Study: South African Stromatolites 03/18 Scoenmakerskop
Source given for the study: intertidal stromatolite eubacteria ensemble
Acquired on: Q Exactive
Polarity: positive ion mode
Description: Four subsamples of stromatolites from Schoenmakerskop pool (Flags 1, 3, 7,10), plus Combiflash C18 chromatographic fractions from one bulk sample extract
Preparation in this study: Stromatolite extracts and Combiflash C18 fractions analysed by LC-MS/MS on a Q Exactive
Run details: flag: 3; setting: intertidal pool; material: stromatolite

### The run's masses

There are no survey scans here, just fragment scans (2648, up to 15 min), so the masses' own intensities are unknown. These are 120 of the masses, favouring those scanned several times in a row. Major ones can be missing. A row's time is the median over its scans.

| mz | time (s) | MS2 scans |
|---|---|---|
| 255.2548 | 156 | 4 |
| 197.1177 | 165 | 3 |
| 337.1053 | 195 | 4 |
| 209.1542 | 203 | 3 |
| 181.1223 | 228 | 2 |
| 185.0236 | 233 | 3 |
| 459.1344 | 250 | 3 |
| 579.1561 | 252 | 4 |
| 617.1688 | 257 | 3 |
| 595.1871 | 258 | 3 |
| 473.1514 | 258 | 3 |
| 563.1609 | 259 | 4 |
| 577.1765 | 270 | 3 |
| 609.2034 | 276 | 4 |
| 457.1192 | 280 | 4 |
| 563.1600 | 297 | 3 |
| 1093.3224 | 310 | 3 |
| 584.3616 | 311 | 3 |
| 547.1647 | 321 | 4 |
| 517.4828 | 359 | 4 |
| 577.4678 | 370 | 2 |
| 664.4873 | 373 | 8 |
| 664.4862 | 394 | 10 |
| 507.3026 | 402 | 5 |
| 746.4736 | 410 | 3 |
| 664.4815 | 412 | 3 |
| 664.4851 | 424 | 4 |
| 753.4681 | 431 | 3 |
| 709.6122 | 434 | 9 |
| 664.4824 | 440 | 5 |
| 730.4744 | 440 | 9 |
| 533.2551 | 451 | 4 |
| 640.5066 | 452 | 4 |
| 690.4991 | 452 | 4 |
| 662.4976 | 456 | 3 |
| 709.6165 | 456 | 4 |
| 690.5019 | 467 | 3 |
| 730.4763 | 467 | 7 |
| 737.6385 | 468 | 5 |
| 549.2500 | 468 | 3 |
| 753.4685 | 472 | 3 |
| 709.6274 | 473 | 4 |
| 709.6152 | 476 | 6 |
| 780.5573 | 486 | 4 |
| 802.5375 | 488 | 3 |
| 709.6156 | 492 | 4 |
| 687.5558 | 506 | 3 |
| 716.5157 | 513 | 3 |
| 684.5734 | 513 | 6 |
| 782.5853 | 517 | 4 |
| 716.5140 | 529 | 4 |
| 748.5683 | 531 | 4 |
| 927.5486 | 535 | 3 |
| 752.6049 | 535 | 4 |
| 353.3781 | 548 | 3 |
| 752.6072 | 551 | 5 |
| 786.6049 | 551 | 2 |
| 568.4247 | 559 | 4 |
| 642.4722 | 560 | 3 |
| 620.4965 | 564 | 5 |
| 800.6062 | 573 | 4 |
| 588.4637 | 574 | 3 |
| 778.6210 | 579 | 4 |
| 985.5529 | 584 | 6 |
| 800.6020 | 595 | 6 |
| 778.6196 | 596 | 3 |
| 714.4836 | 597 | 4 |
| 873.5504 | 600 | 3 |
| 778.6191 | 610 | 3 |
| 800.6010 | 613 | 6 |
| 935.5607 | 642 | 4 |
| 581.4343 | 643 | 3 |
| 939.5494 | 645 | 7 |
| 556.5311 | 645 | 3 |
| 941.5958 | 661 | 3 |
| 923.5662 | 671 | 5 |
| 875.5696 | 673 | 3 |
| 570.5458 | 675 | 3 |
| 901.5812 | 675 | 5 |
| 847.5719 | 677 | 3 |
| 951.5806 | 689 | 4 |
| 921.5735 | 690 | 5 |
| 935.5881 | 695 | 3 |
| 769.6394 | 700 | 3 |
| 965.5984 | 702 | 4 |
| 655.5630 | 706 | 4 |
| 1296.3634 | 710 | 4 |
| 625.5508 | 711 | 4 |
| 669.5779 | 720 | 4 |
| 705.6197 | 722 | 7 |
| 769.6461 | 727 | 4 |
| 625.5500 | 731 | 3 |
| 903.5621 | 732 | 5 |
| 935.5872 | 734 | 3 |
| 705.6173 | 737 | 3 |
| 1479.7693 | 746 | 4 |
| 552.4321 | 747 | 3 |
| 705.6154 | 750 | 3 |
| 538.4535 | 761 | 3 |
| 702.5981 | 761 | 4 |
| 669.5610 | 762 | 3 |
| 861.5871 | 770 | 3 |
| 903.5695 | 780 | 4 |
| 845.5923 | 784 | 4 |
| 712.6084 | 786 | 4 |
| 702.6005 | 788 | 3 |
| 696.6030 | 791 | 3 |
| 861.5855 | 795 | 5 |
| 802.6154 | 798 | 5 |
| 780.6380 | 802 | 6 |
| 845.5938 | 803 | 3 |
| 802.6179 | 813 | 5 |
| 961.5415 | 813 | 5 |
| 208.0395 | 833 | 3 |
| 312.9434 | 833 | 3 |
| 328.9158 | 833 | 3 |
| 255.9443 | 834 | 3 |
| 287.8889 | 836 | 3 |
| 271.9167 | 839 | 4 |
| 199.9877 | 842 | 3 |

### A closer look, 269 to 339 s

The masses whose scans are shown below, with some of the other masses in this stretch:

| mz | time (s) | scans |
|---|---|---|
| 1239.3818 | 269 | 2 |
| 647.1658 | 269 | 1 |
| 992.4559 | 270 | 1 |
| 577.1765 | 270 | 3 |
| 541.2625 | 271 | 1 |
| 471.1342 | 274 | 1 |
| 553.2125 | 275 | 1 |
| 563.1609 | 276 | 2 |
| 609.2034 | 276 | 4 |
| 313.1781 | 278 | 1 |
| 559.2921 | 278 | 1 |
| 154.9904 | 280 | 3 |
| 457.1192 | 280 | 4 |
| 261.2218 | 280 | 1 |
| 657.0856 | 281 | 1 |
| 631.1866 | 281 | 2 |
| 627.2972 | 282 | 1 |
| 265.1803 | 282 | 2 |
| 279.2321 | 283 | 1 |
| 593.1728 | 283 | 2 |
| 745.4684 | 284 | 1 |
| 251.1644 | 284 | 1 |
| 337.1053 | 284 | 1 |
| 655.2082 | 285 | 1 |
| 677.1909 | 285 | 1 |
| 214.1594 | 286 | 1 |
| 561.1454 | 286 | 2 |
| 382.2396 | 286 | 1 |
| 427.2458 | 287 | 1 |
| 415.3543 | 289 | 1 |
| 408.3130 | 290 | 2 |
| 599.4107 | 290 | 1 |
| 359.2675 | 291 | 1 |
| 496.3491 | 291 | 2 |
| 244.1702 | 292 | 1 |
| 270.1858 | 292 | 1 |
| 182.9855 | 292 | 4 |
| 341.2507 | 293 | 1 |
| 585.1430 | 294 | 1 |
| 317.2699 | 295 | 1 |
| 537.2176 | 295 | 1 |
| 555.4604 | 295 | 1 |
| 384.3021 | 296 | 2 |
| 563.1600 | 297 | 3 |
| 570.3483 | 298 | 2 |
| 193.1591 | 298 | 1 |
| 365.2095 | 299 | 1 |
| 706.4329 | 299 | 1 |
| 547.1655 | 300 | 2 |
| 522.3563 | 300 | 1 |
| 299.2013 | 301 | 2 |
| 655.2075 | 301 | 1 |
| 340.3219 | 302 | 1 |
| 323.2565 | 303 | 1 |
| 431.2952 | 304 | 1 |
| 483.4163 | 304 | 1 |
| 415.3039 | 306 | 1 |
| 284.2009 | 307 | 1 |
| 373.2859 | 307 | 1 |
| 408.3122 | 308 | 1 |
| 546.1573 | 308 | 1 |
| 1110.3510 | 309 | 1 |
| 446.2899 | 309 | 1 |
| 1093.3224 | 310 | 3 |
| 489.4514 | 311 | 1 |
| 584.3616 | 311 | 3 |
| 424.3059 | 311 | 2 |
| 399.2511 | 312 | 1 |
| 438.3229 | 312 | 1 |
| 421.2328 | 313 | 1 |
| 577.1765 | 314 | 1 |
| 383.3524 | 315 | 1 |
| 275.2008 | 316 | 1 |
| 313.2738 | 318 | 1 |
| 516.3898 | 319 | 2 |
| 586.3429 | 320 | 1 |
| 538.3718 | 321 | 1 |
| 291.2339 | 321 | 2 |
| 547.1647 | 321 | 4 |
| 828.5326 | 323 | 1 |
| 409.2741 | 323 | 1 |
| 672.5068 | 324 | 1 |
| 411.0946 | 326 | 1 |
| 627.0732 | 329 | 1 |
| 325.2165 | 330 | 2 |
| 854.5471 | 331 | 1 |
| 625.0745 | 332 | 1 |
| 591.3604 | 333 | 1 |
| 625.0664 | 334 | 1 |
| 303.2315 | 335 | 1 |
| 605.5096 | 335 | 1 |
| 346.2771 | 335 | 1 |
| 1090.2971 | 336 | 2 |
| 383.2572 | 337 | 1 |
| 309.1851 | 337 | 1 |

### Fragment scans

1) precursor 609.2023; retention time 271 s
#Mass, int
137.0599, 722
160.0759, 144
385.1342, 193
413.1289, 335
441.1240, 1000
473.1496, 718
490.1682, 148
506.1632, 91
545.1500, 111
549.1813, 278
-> Tentatively COC(c1ccc(O)cc1)C1(OC)C(=O)C(=C2C(=O)C(=Cc3ccc(O)cc3)c3[nH]c4ccccc4c32)c2c1[nH]c1ccccc21 or a related isomer (C38H28N2O6, [M+H]+).
Possible structures for C38H28N2O6 [M+H]+ (probability): 41% COC(c1ccc(O)cc1)C1(OC)C(=O)C(=C2C(=O)C(=Cc3ccc(O)cc3)c3[nH]c4ccccc4c32)c2c1[nH]c1ccccc21; 59% something else
Assigned peaks: 137.0599 = C8H9O2+; 160.0759 = C10H10NO+; 385.1342 = C27H17N2O+; 413.1289 = C28H17N2O2+ (C10H12O4 lost); 441.1240 = C29H17N2O3+ (C9H12O3 lost); 473.1496 = C30H21N2O4+ (C8H8O2 lost); 545.1500 = C36H21N2O4+; 549.1813 = C36H25N2O4+ (C2H4O2 lost)

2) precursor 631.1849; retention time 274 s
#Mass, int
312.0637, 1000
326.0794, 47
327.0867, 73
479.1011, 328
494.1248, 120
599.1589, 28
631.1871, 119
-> Comes out with scan 1, and the two masses fit one molecule, C38H28N2O6, as [M+H]+ there and [M+Na]+ here. So this ion is probably C38H28N2NaO6+.
Assigned peaks: 312.0637 = C18H11NNaO3+; 327.0867 = C18H15O6+; 631.1871 = precursor

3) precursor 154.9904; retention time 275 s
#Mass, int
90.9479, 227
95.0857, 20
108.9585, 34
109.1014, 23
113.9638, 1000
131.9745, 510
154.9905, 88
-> Likely inorganic or metal-containing ion.

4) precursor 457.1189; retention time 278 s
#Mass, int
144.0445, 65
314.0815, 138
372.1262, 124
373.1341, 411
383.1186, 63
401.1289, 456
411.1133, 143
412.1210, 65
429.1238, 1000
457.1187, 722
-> Ion C29H17N2O4+, likely [M+H]+ of C29H16N2O4; structure open.
Assigned peaks: 144.0445 = C9H6NO+; 314.0815 = C20H12NO3+ (C9H5NO lost); 372.1262 = C26H16N2O+•; 373.1341 = C26H17N2O+ (C3O3 lost); 383.1186 = C27H15N2O+ (C2H2O3 lost); 401.1289 = C27H17N2O2+ (C2O2 lost); 411.1133 = C28H15N2O2+ (CH2O2 lost); 429.1238 = C28H17N2O3+ (CO lost); 457.1187 = precursor

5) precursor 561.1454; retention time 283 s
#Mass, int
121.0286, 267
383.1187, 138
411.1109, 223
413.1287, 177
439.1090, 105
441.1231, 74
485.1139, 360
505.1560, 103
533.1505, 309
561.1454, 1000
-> Tentative formulas, best first: C23H29O16+, score 0.47. Precursor loses CO to 533.1505.

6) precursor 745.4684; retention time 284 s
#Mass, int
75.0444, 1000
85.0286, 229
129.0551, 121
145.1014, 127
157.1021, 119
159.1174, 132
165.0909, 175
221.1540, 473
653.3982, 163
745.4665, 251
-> Tentative composition C46H65O8+.
Assigned peaks: 75.0444 = C3H7O2+; 85.0286 = C4H5O2+; 129.0551 = C6H9O3+; 145.1014 = C11H13+; 157.1021 = C12H13+; 159.1174 = C12H15+; 165.0909 = C10H13O2+; 221.1540 = C14H21O2+; 745.4665 = precursor

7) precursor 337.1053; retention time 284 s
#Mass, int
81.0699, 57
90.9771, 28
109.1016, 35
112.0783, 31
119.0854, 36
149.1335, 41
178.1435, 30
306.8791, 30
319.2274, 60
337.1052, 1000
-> Tentative composition C18H18NaO5+. A better scan would help confirm this.

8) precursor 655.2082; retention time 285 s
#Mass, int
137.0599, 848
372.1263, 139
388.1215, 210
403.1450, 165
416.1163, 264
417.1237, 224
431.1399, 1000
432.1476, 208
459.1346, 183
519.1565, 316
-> Tentative composition C39H31N2O8+.
Assigned peaks: 137.0599 = C8H9O2+; 372.1263 = C26H16N2O+•; 388.1215 = C26H16N2O2+•; 403.1450 = C27H19N2O2+; 417.1237 = C27H17N2O3+; 431.1399 = C28H19N2O3+; 459.1346 = C29H19N2O4+ (C10H12O4 lost)

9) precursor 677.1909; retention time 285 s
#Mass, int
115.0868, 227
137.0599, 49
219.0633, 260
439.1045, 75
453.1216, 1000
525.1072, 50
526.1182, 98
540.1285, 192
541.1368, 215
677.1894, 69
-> Tentative composition C39H30N2NaO8+. This ion alone may not settle the call.
Assigned peaks: 115.0868 = C5H11N2O+; 137.0599 = C8H9O2+; 219.0633 = C10H12NaO4+; 439.1045 = C27H16N2NaO3+; 677.1894 = precursor

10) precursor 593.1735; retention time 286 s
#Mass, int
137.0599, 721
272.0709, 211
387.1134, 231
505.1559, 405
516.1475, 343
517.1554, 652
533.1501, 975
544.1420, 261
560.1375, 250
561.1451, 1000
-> Tentative composition C37H25N2O6+.
Assigned peaks: 137.0599 = C8H9O2+; 272.0709 = C18H10NO2+; 387.1134 = C26H15N2O2+; 505.1559 = C34H21N2O3+ (C3H4O3 lost); 517.1554 = C35H21N2O3+ (C2H4O3 lost); 533.1501 = C35H21N2O4+ (C2H4O2 lost); 544.1420 = C36H20N2O4+•; 560.1375 = C36H20N2O5+•; 561.1451 = C36H21N2O5+ (CH4O lost)

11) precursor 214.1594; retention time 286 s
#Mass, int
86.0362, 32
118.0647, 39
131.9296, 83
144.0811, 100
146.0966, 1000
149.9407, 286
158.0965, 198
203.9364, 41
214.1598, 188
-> Ion C15H20N+, likely [M+H]+ of C15H19N; structure open.
Possible structures for C15H19N [M+H]+ (probability): 6% CC1C2CN(c3ccc4c(c3)CCC4)CC12; 5% 2-(1,7,7-trimethyl-2-bicyclo[2.2.1]hept-2-enyl)pyridine, CC12CCC(C=C1c1ccccn1)C2(C)C; 4% 3,3,6-trimethyl-1,2,4,9-tetrahydrocarbazole, Cc1ccc2[nH]c3c(c2c1)CC(C)(C)CC3; 85% something else
Assigned peaks: 144.0811 = C10H10N+ (C5H10 lost); 146.0966 = C10H12N+ (C5H8 lost); 158.0965 = C11H12N+ (C4H8 lost); 214.1598 = precursor

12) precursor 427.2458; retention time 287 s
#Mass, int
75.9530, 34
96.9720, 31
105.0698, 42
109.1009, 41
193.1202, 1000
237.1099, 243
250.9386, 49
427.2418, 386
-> Tentative formulas, best first: C24H36NaO5+, score 0.33.

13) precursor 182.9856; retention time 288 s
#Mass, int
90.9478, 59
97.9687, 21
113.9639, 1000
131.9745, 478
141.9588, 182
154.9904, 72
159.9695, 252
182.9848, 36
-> Likely inorganic or metal-containing ion.

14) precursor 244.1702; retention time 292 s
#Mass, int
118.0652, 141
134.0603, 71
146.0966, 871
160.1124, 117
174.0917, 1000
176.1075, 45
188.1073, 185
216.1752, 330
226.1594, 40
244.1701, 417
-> Ion C16H22NO+, likely [M+H]+ of C16H21NO; structure open.
Assigned peaks: 118.0652 = C8H8N+ (C8H14O lost); 134.0603 = C8H8NO+ (C8H14 lost); 146.0966 = C10H12N+ (C6H10O lost); 160.1124 = C11H14N+ (C5H8O lost); 174.0917 = C11H12NO+ (C5H10 lost); 176.1075 = C11H14NO+ (C5H8 lost); 188.1073 = C12H14NO+ (C4H8 lost); 216.1752 = C15H22N+ (CO lost); 244.1701 = precursor

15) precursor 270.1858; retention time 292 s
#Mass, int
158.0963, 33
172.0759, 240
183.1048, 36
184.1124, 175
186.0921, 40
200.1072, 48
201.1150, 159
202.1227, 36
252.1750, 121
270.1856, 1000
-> Ion C18H24NO+, likely [M+H]+ of C18H23NO; structure open.
Assigned peaks: 158.0963 = C11H12N+ (C7H12O lost); 172.0759 = C11H10NO+ (C7H14 lost); 183.1048 = C13H13N+•; 184.1124 = C13H14N+ (C5H10O lost); 186.0921 = C12H12NO+ (C6H12 lost); 200.1072 = C13H14NO+ (C5H10 lost); 201.1150 = C13H15NO+•; 202.1227 = C13H16NO+ (C5H8 lost); 252.1750 = C18H22N+ (H2O lost); 270.1856 = precursor

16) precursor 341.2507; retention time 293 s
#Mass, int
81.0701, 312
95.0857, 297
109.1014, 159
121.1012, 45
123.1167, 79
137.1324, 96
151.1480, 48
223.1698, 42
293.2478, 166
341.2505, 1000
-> Tentative composition C20H37O2S+.
Assigned peaks: 81.0701 = C6H9+; 95.0857 = C7H11+; 109.1014 = C8H13+; 121.1012 = C9H13+; 123.1167 = C9H15+; 137.1324 = C10H17+; 151.1480 = C11H19+ (C9H18O2S lost); 223.1698 = C14H23O2+ (C6H14S lost); 293.2478 = C19H33O2+ (CH4S lost); 341.2505 = precursor

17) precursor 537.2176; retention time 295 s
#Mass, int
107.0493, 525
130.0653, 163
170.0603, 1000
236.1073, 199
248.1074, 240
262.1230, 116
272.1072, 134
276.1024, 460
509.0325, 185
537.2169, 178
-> Ion C36H29N2O3+, likely [M+H]+ of C36H28N2O3; structure open.
Assigned peaks: 107.0493 = C7H7O+; 130.0653 = C9H8N+; 170.0603 = C11H8NO+; 236.1073 = C16H14NO+; 248.1074 = C17H14NO+; 262.1230 = C18H16NO+; 272.1072 = C19H14NO+; 276.1024 = C18H14NO2+; 537.2169 = precursor

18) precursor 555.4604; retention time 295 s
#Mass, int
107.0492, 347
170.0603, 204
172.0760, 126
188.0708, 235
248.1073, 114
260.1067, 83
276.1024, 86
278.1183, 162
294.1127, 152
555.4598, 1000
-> Tentative composition C31H64NaO6+. This ion alone may not settle the call.

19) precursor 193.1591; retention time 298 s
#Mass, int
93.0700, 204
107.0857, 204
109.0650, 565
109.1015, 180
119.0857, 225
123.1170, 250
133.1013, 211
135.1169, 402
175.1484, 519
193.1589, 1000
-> The ion is C13H21O+.
Possible structures for C13H20O [M+H]+ (probability): 39% Ionone, CC(=O)C=CC1C(C)=CCCC1(C)C; 10% pseudoionone, CC(=O)C=CC=C(C)CCC=C(C)C; 4% 7-methyl-4-propan-2-yl-1,3,3a,4,5,7a-hexahydroinden-2-one, CC1=CCC(C(C)C)C2CC(=O)CC12; 47% something else
Assigned peaks: 93.0700 = C7H9+ (C6H12O lost); 107.0857 = C8H11+ (C5H10O lost); 109.0650 = C7H9O+ (C6H12 lost); 109.1015 = C8H13+ (C5H8O lost); 119.0857 = C9H11+ (C4H10O lost); 123.1170 = C9H15+ (C4H6O lost); 133.1013 = C10H13+ (C3H8O lost); 135.1169 = C10H15+ (C3H6O lost); 175.1484 = C13H19+ (H2O lost); 193.1589 = precursor

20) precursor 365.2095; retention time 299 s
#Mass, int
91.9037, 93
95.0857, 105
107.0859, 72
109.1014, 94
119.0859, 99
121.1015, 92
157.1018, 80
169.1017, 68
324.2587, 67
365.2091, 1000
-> The ion is C22H30NaO3+. This ion alone may not settle the call.
Assigned peaks: 95.0857 = C7H11+; 107.0859 = C8H11+; 109.1014 = C8H13+; 119.0859 = C9H11+; 121.1015 = C9H13+; 157.1018 = C12H13+; 169.1017 = C13H13+ (C9H17NaO3 lost); 365.2091 = precursor

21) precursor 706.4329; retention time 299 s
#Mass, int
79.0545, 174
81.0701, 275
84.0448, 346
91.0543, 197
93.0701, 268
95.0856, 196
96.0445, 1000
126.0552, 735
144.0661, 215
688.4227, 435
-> Tentative formulas, best first: C42H60NO8+, score 0.59. The first would be C42H59NO8 as [M+H]+. Assuming C42H60NO8+: fragment formulas: 688.4227 C42H58NO7+, 144.0661 C6H10NO3+, 126.0552 C6H8NO2+, 96.0445 C5H6NO+, 95.0856 C7H11+, 93.0701 C7H9+, 91.0543 C7H7+, 84.0448 C4H6NO+, 81.0701 C6H9+, 79.0545 C6H7+. Precursor loses H2O to 688.4227.

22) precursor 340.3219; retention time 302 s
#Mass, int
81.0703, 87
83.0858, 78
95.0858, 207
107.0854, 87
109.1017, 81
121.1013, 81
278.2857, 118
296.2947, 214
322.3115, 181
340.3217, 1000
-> The ion is C21H42NO2+.
Assigned peaks: 81.0703 = C6H9+; 83.0858 = C6H11+; 95.0858 = C7H11+; 107.0854 = C8H11+; 109.1017 = C8H13+; 121.1013 = C9H13+; 278.2857 = C19H36N+ (C2H6O2 lost); 296.2947 = C19H38NO+ (C2H4O lost); 322.3115 = C21H40NO+ (H2O lost); 340.3217 = precursor

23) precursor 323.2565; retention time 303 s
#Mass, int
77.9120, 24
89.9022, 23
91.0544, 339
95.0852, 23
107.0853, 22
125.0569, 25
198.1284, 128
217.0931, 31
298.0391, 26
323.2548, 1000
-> By mass alone: 107.0853 C8H11+, 95.0852 C7H11+, 91.0544 C7H7+.

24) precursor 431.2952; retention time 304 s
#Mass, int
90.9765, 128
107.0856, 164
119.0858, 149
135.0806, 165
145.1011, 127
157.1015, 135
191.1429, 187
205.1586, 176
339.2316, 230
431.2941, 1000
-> Tentative formulas, best first: C30H39O2+, score 0.66. Assuming C30H39O2+: fragment formulas: 339.2316 C23H31O2+, 205.1586 C14H21O+, 191.1429 C13H19O+, 157.1015 C12H13+, 145.1011 C11H13+, 135.0806 C9H11O+, 119.0858 C9H11+, 107.0856 C8H11+.

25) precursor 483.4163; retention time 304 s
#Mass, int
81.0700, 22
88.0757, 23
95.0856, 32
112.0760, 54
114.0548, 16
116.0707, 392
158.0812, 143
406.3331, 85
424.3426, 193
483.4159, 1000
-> Tentative composition C28H55N2O4+. Class: Carboxylic acids and derivatives.
Assigned peaks: 81.0700 = C6H9+; 88.0757 = C4H10NO+; 95.0856 = C7H11+; 112.0760 = C6H10NO+; 116.0707 = C5H10NO2+; 158.0812 = C7H12NO3+; 406.3331 = C25H44NO3+; 424.3426 = C25H46NO4+ (C3H9N lost); 483.4159 = precursor

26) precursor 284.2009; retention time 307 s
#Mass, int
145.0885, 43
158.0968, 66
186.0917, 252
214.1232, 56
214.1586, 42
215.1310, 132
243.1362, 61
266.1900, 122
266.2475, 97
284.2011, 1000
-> Ion C19H26NO+, likely [M+H]+ of C19H25NO; structure open.
Assigned peaks: 145.0885 = C10H11N+•; 158.0968 = C11H12N+ (C8H14O lost); 186.0917 = C12H12NO+ (C7H14 lost); 214.1232 = C14H16NO+ (C5H10 lost); 214.1586 = C15H20N+ (C4H6O lost); 215.1310 = C14H17NO+•; 266.1900 = C19H24N+ (H2O lost); 284.2011 = precursor

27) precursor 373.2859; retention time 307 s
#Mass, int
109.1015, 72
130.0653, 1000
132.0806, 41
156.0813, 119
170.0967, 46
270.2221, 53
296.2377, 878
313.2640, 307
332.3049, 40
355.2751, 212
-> Ion C23H37N2O2+, likely [M+H]+ of C23H36N2O2; structure open. Class: Indoles and derivatives.
Possible structures for C23H36N2O2 [M+H]+ (probability): 20% CCCCCCCCCCC(O)C(Cc1c[nH]c2ccccc12)NC(C)=O (in silico); 80% something else
Assigned peaks: 109.1015 = C8H13+; 130.0653 = C9H8N+; 132.0806 = C9H10N+; 156.0813 = C11H10N+; 170.0967 = C12H12N+; 270.2221 = C19H28N+ (C4H9NO2 lost); 296.2377 = C21H30N+ (C2H7NO2 lost); 313.2640 = C21H33N2+ (C2H4O2 lost); 355.2751 = C23H35N2O+ (H2O lost)

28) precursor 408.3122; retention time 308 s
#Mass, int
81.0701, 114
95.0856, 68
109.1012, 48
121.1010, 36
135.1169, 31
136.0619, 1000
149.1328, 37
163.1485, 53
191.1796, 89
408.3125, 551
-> Ion C25H38N5+, likely [M+H]+ of C25H37N5; structure open.
Possible structures for C25H37N5 [M+H]+ (probability): 7% C=C1CCC2C(C)(C)CCCC2(C)C1CCC(C)=CCn1cnc2ncnc(N)c21 (in silico); 5% CC(C)=CCCC(C)=CCCC(C)=CCCC(C)=CCn1cnc2ncnc(N)c21; 4% CC(=CCn1cnc2ncnc(N)c21)CCC1(C)C(C)CCC2(C)C(C)=CCCC21 (in silico); 3% CC(=CCn1cnc2ncnc(N)c21)CCC1(C)C2=CCCC(C)(C)C2CCC1C (in silico); 81% something else
Assigned peaks: 81.0701 = C6H9+; 95.0856 = C7H11+; 109.1012 = C8H13+; 136.0619 = C5H6N5+; 163.1485 = C12H19+; 191.1796 = C14H23+; 408.3125 = precursor

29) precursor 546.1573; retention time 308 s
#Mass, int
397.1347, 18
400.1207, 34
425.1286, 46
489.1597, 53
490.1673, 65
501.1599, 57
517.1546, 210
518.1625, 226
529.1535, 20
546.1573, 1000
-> Tentative formulas, best first: C21H28N3O14+, score 0.21; C24H29NNaO12+, score 0.16; C22H32N3O9S2+, score 0.11. Precursor loses CO to 518.1625.

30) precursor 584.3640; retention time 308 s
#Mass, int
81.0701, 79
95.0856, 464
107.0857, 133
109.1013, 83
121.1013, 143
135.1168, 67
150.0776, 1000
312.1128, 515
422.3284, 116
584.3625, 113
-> By mass alone: 135.1168 C10H15+, 121.1013 C9H13+, 109.1013 C8H13+, 107.0857 C8H11+, 95.0856 C7H11+, 81.0701 C6H9+.

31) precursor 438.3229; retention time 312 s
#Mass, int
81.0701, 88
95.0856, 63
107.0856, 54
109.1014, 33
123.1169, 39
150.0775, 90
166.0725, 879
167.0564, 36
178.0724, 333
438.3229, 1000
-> Ion C26H40N5O+, likely [M+H]+ of C26H39N5O; structure open.
Possible structures for C26H39N5O [M+H]+ (probability): 10% C=C1CCC2C(C)(C)CCCC2(C)C1CCC(C)=CCn1c(=O)n(C)c2ncnc(N)c21; 9% CC(=CCn1c(=O)n(C)c2ncnc(N)c21)CCC1(C)C(C)CCC2(C)C(C)=CCCC21; 4% C=C1CCC2C(C)(C)CCCC2(C)C1CCC(C)=CCn1c[n+](C)c2ncnc(N[O-])c21; 77% something else
Assigned peaks: 81.0701 = C6H9+; 95.0856 = C7H11+; 107.0856 = C8H11+; 123.1169 = C9H15+; 150.0775 = C6H8N5+; 166.0725 = C6H8N5O+; 178.0724 = C7H8N5O+; 438.3229 = precursor

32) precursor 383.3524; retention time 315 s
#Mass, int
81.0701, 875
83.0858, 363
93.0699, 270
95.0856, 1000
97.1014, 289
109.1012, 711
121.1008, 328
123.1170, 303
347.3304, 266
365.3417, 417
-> The ion is C24H47O3+.
Assigned peaks: 81.0701 = C6H9+; 83.0858 = C6H11+; 93.0699 = C7H9+; 95.0856 = C7H11+; 97.1014 = C7H13+; 109.1012 = C8H13+; 121.1008 = C9H13+; 123.1170 = C9H15+; 347.3304 = C24H43O+ (2 H2O lost); 365.3417 = C24H45O2+ (H2O lost)

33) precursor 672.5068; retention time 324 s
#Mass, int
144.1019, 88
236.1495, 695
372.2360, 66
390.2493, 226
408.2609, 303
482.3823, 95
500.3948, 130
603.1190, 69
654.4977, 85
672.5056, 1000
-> Tentative formulas, best first: C37H70NO9+, score 0.75. The first would be C37H69NO9 as [M+H]+. Assuming C37H70NO9+: assigned ions: 654.4977 C37H68NO8+, 500.3948 C28H54NO6+, 482.3823 C28H52NO5+, 408.2609 C19H38NO8+, 390.2493 C19H36NO7+, 372.2360 C19H34NO6+, 236.1495 C10H22NO5+, 144.1019 C7H14NO2+. Precursor loses H2O to 654.4977.

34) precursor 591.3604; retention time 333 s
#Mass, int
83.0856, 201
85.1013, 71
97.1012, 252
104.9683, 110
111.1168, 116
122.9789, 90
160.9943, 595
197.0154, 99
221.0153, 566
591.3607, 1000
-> By mass alone: 111.1168 C8H15+, 97.1012 C7H13+, 85.1013 C6H13+, 83.0856 C6H11+.

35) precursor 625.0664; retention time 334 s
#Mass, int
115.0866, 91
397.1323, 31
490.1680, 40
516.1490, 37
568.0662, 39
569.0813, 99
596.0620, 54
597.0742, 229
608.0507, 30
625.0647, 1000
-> Precursor loses CO to 597.0742. By mass alone: 115.0866 C5H11N2O+.

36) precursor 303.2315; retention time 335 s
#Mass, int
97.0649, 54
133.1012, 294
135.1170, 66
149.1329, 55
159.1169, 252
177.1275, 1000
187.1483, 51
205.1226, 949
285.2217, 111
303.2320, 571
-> The ion is C20H31O2+.
Assigned peaks: 97.0649 = C6H9O+; 133.1012 = C10H13+ (C10H18O2 lost); 135.1170 = C10H15+ (C10H16O2 lost); 149.1329 = C11H17+ (C9H14O2 lost); 159.1169 = C12H15+ (C8H16O2 lost); 177.1275 = C12H17O+ (C8H14O lost); 187.1483 = C14H19+ (C6H12O2 lost); 205.1226 = C13H17O2+ (C7H14 lost); 285.2217 = C20H29O+ (H2O lost); 303.2320 = precursor

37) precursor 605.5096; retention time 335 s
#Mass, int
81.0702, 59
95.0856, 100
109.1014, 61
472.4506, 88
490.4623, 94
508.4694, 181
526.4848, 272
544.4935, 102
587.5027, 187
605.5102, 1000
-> By mass alone: 109.1014 C8H13+, 95.0856 C7H11+, 81.0702 C6H9+.

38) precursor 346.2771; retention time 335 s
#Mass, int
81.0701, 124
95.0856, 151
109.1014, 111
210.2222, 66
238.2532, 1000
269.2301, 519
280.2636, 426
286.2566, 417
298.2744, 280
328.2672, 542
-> Ion C19H40NO2S+, likely [M+H]+ of C19H39NO2S; structure open. Class: Carboxylic acids and derivatives.
Assigned peaks: 81.0701 = C6H9+; 95.0856 = C7H11+; 109.1014 = C8H13+; 210.2222 = C14H28N+ (C5H12O2S lost); 238.2532 = C16H32N+ (C3H8O2S lost); 269.2301 = C17H33S+ (C2H7NO2 lost); 280.2636 = C18H34NO+; 286.2566 = C17H36NS+ (C2H4O2 lost); 298.2744 = C18H36NO2+ (CH4S lost); 328.2672 = C19H38NOS+ (H2O lost)

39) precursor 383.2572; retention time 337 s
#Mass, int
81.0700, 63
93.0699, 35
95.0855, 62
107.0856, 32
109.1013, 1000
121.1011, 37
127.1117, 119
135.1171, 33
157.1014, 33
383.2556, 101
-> The ion is C25H35O3+. Class: Prenol lipids.
Assigned peaks: 81.0700 = C6H9+; 95.0855 = C7H11+; 109.1013 = C8H13+; 127.1117 = C8H15O+; 383.2556 = precursor

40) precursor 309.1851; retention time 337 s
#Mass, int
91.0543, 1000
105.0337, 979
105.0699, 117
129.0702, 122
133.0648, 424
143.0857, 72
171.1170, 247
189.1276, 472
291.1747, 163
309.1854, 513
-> Ion C21H25O2+, likely [M+H]+ of C21H24O2; structure open.
Assigned peaks: 91.0543 = C7H7+; 105.0337 = C7H5O+; 105.0699 = C8H9+; 129.0702 = C10H9+ (C11H16O2 lost); 133.0648 = C9H9O+ (C12H16O lost); 143.0857 = C11H11+ (C10H14O2 lost); 171.1170 = C13H15+ (C8H10O2 lost); 189.1276 = C13H17O+ (C8H8O lost); 291.1747 = C21H23O+ (H2O lost); 309.1854 = precursor

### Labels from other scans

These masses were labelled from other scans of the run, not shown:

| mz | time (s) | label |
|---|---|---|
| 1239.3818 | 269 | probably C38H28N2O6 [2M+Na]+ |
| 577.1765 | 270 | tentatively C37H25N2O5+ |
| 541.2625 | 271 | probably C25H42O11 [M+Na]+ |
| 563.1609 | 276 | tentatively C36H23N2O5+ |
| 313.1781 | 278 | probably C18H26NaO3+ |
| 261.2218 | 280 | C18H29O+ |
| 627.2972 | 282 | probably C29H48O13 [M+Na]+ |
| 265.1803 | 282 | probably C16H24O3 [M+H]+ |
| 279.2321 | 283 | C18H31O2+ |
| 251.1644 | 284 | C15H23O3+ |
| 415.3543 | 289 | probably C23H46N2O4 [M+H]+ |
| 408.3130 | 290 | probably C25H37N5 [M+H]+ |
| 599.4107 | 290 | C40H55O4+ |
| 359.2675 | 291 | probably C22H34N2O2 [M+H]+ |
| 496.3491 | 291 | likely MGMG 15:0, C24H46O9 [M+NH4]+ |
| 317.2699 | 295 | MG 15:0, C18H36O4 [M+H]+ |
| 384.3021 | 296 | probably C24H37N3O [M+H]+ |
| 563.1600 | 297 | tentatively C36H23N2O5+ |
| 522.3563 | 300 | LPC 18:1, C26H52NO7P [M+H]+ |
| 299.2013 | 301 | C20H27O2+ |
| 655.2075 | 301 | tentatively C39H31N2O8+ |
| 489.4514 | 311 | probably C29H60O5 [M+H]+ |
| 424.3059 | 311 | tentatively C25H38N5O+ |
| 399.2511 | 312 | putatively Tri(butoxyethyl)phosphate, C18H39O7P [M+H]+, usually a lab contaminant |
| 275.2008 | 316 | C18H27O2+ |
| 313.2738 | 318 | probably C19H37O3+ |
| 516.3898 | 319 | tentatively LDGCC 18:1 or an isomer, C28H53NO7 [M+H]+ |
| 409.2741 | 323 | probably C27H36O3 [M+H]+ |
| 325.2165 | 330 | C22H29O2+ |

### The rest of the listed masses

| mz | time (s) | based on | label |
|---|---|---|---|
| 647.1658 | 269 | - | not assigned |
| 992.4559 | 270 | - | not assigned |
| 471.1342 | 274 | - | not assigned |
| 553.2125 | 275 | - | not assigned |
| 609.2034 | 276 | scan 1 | tentatively COC(c1ccc(O)cc1)C1(OC)C(=O)C(=C2C(=O)C(=Cc3ccc(O)cc3)c3[nH]c4ccccc4c32)c2c1[nH]c1ccccc21 or an isomer, C38H28N2O6 [M+H]+ |
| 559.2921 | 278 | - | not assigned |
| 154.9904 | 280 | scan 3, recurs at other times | probably an inorganic or metal-containing ion (perhaps background, or a peak's tail) |
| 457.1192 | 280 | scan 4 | probably C29H16N2O4 [M+H]+ |
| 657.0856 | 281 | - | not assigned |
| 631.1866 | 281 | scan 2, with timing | probably [M+Na]+ of the molecule that gives 609.2034 (C38H28N2O6) |
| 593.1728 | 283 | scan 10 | tentatively C37H25N2O6+ |
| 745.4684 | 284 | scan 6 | tentatively C46H65O8+ |
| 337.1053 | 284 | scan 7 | tentatively C18H18NaO5+ |
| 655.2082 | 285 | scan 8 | tentatively C39H31N2O8+ |
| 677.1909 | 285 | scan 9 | tentatively C39H30N2NaO8+ |
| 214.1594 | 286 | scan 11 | probably C15H19N [M+H]+ |
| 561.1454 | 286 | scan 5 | not assigned |
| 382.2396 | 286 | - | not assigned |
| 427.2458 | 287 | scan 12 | not assigned |
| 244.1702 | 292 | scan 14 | probably C16H21NO [M+H]+ |
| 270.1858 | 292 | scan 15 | probably C18H23NO [M+H]+ |
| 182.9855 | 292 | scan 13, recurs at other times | probably an inorganic or metal-containing ion (perhaps background, or a peak's tail) |
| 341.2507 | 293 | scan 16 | tentatively C20H37O2S+ |
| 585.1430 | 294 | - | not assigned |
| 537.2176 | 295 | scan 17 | probably C36H28N2O3 [M+H]+ |
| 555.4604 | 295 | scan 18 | tentatively C31H64NaO6+ |
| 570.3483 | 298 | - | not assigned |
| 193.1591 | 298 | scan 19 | C13H21O+ |
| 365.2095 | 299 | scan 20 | probably C22H30NaO3+ |
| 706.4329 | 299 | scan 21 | not assigned |
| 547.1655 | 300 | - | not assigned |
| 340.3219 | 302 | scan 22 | C21H42NO2+ |
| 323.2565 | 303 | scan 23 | not assigned |
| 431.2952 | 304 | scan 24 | not assigned |
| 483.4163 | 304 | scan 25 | tentatively C28H55N2O4+ |
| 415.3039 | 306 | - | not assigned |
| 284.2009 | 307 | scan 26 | probably C19H25NO [M+H]+ |
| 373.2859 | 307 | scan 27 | probably C23H36N2O2 [M+H]+ |
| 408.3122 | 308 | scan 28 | probably C25H37N5 [M+H]+ |
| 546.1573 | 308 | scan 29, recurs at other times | not assigned (perhaps background, or a peak's tail) |
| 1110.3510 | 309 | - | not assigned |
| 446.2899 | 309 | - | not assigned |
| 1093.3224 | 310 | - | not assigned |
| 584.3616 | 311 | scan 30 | not assigned |
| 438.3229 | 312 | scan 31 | probably C26H39N5O [M+H]+ |
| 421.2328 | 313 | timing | probably [M+Na]+ of the molecule that gives 399.2511 (putatively Tri(butoxyethyl)phosphate), usually a lab contaminant |
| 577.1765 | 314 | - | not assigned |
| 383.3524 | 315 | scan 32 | C24H47O3+ |
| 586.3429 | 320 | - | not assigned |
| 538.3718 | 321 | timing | probably [M+Na]+ of the molecule that gives 516.3898 (tentatively LDGCC 18:1 or an isomer) |
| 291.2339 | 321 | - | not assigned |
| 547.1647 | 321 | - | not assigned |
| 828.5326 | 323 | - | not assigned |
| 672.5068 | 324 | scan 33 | not assigned |
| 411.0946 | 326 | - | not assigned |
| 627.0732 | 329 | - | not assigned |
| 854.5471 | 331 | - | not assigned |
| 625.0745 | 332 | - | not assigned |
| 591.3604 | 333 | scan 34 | not assigned |
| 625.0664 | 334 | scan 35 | not assigned |
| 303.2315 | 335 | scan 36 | C20H31O2+ |
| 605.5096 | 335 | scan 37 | not assigned |
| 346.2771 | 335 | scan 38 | probably C19H39NO2S [M+H]+ |
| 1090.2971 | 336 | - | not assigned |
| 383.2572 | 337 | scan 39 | C25H35O3+ |
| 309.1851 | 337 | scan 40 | probably C21H24O2 [M+H]+ |

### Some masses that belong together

- At 276 s, 2 masses probably come from one molecule, tentatively COC(c1ccc(O)cc1)C1(OC)C(=O)C(=C2C(=O)C(=Cc3ccc(O)cc3)c3[nH]c4ccccc4c32)c2c1[nH]c1ccccc21 or an isomer (C38H28N2O6): 609.2034 [M+H]+ and 631.1866 [M+Na]+.
- At 312 s, 2 masses probably come from one molecule, putatively Tri(butoxyethyl)phosphate (C18H39O7P), usually a lab contaminant: 399.2511 [M+H]+ and 421.2328 [M+Na]+.
- At 319 s, 2 masses probably come from one molecule, tentatively LDGCC 18:1 or an isomer (C28H53NO7): 516.3898 [M+H]+ and 538.3718 [M+Na]+.